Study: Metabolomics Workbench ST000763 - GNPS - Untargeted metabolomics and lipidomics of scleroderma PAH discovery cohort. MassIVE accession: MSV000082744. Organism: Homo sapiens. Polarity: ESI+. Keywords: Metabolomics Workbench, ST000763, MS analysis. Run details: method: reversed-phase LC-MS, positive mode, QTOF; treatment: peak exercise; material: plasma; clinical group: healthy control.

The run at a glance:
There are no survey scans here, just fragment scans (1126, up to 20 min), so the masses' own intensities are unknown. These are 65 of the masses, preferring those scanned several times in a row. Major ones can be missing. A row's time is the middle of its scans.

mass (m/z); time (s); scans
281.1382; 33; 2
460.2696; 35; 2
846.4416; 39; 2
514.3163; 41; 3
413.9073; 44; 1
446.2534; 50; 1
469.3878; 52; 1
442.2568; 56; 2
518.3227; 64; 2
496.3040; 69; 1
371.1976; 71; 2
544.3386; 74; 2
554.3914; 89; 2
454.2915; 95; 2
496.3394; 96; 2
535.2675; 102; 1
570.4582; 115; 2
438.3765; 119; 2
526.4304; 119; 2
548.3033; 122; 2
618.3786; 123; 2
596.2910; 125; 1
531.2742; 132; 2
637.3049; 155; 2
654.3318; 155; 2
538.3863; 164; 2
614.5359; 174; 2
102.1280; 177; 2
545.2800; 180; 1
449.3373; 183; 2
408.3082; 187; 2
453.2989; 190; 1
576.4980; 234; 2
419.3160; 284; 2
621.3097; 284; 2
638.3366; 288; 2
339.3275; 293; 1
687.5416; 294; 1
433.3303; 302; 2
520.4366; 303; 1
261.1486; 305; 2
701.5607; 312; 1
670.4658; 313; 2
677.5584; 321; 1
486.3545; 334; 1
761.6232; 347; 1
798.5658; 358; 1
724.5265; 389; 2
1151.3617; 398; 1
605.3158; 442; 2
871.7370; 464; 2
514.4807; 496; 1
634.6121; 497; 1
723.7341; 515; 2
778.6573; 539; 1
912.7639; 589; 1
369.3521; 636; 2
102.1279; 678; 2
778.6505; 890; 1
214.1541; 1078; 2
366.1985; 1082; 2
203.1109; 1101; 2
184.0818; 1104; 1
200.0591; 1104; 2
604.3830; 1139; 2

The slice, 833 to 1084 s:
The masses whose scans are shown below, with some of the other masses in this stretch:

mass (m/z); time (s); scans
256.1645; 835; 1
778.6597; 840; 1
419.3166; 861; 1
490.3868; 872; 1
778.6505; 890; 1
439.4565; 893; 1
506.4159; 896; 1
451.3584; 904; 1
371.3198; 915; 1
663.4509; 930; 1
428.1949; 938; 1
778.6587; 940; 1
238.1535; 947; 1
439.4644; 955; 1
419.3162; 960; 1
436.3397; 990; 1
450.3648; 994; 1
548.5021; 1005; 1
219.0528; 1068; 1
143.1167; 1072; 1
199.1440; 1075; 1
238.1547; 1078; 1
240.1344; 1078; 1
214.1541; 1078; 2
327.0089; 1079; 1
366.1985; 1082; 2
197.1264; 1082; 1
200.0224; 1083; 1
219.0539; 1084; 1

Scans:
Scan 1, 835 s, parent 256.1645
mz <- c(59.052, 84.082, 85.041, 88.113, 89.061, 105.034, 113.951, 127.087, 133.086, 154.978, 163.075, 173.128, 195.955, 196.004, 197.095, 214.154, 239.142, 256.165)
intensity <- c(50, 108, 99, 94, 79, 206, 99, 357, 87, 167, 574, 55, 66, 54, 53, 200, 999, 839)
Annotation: Ion formula probably C12H22N3O3+. (p = 0.87).
Peaks:
- 105.034 = C7H5O+
- 127.087 = C6H11N2O+
- 163.075 = C10H11O2+
- 173.128 = C8H17N2O2+ (loss of C4H5NO)
- 214.154 = C10H20N3O2+ (loss of C2H2O)
- 256.165 = C12H22N3O3+ (precursor)

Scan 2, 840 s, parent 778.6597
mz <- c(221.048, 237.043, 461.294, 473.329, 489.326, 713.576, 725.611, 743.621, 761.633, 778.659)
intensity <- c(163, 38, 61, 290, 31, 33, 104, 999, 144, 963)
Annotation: Mass differences fit NH3 to 761.633, H2O + NH3 to 743.621. Formula: undetermined. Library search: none.

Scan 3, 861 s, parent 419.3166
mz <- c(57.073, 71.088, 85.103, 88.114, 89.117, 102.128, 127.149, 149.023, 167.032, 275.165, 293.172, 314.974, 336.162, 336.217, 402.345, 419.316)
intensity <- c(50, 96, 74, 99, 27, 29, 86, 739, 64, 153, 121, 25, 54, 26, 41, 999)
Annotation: Tentatively Diisononyl phthalate, CC(C)CCCCCCOC(=O)c1ccccc1C(=O)OCCCCCCC(C)C or a related isomer (C26H42O4, [M+H]+). This scan alone may not settle the call. (p = 0.51).
Peaks:
- 85.103 = C6H13+
- 127.149 = C9H19+
- 149.023 = C8H5O3+
- 275.165 = C17H23O3+
- 419.316 = C26H43O4+ (precursor)

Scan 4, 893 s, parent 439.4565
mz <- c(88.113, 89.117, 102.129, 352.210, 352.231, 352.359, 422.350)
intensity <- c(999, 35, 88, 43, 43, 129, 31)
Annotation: Small ions: 102.129 C6H16N+, 88.113 C5H14N+. Formula: undetermined. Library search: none.

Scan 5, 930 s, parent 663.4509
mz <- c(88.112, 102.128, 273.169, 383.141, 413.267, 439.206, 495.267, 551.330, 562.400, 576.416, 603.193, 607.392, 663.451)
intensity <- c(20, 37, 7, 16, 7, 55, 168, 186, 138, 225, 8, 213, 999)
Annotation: Mass differences fit C4H8 to 607.392. Small ions: 102.128 C6H16N+, 88.112 C5H14N+. Formula: undetermined. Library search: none.

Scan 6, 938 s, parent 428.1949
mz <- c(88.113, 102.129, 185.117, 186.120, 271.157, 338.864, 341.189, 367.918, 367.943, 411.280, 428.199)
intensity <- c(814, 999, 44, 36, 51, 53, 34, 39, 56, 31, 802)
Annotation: Small ions: 102.129 C6H16N+, 88.113 C5H14N+. Formula: undetermined. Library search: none.

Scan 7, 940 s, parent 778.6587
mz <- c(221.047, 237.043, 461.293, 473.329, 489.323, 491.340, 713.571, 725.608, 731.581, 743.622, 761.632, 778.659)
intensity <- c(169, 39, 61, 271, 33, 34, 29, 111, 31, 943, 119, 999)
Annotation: Mass differences fit NH3 to 761.632, H2O + NH3 to 743.622. Formula: undetermined. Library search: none.

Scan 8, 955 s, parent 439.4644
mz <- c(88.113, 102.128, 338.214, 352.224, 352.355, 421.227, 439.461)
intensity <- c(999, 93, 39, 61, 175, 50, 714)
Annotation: Ion formula probably C28H59N2O+. (p = 0.77).
Peaks:
- 88.113 = C5H14N+
- 102.128 = C6H16N+
- 352.355 = C23H46NO+ (loss of C5H13N)
- 439.461 = C28H59N2O+ (precursor)

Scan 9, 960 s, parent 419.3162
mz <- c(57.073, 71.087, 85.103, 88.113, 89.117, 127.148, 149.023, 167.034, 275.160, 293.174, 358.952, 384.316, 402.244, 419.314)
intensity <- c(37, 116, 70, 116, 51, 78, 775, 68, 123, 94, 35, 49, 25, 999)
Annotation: Ion C26H43O4+, likely [M+H]+ of C26H42O4; structure open. (p = 0.84). Likely class: Benzene and substituted derivatives. This scan alone may not settle the call.
Peaks:
- 71.087 = C5H11+
- 127.148 = C9H19+
- 149.023 = C8H5O3+
- 167.034 = C8H7O4+
- 293.174 = C17H25O4+
- 419.314 = C26H43O4+ (precursor)
Candidates for C26H42O4 [M+H]+, with the chance of each:
- Diisononyl phthalate, CC(C)CCCCCCOC(=O)c1ccccc1C(=O)OCCCCCCC(C)C: 0.25
- bis(4,5-dimethylheptyl) benzene-1,2-dicarboxylate, CCC(C)C(C)CCCOC(=O)c1ccccc1C(=O)OCCCC(C)C(C)CC: 0.05
- CCCC(C)(C)CCCOC(=O)c1ccccc1C(=O)OCCCC(C)CC(C)C: 0.05
- Octyl decyl phthalate, CCCCCCCCCCOC(=O)c1ccccc1C(=O)OCCCCCCCC: 0.05
- none of these: 0.60

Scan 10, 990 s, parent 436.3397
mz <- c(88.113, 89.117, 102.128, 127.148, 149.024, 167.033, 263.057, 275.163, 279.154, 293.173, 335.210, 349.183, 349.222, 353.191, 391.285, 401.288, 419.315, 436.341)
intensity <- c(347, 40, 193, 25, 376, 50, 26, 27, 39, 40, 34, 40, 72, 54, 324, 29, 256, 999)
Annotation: Composition C26H46NO4+; not identified further. (p = 0.95). Likely class: Benzene and substituted derivatives. This scan alone may not settle the call.
Peaks:
- 127.148 = C9H19+
- 149.024 = C8H5O3+
- 167.033 = C8H7O4+
- 293.173 = C17H25O4+
- 391.285 = C24H39O4+ (loss of C2H7N)
- 419.315 = C26H43O4+ (loss of NH3)
- 436.341 = C26H46NO4+ (precursor)

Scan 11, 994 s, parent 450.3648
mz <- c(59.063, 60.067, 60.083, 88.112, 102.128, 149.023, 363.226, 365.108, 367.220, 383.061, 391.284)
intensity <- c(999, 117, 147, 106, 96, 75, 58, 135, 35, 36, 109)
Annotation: Small ions: 102.128 C6H16N+, 88.112 C5H14N+. Formula: undetermined. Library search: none.

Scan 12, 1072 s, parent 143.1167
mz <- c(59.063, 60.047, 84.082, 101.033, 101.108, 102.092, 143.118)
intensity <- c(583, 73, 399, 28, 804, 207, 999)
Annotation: Ion C7H15N2O+, likely [M+H]+ of C7H14N2O; structure open. (p = 0.83).
Peaks:
- 84.082 = C5H10N+ (loss of C2H5NO)
- 101.108 = C5H13N2+ (loss of C2H2O)
- 102.092 = C5H12NO+ (loss of C2H3N)
- 143.118 = C7H15N2O+ (precursor)

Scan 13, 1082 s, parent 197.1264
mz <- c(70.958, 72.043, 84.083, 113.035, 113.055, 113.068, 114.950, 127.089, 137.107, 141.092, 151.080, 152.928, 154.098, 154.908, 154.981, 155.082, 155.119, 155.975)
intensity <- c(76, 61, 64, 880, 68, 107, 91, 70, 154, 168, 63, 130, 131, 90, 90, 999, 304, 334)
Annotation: Small ions: 155.119 C8H15N2O+, 137.107 C8H13N2+, 72.043 C3H6NO+. Formula: undetermined. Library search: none.

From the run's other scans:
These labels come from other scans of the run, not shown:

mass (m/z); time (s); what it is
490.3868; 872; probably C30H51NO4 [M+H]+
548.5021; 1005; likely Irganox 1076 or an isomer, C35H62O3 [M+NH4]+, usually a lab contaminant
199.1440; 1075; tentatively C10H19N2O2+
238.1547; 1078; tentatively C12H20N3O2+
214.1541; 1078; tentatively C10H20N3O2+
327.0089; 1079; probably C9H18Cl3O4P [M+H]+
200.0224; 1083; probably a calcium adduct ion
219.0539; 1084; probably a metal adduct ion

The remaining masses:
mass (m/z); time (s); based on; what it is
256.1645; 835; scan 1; tentatively C12H22N3O3+
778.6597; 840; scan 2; unassigned
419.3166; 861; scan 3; tentatively Diisononyl phthalate or an isomer, C26H42O4 [M+H]+, usually a lab contaminant
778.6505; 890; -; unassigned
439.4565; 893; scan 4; unassigned
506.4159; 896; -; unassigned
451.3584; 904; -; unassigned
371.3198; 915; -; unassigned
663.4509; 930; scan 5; unassigned
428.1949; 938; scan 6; unassigned
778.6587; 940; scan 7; unassigned
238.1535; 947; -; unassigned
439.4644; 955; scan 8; tentatively C28H59N2O+
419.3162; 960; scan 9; probably C26H42O4 [M+H]+
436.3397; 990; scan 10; probably C26H46NO4+
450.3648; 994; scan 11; unassigned
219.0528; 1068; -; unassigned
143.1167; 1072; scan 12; probably C7H14N2O [M+H]+
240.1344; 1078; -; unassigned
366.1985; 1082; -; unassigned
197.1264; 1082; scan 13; unassigned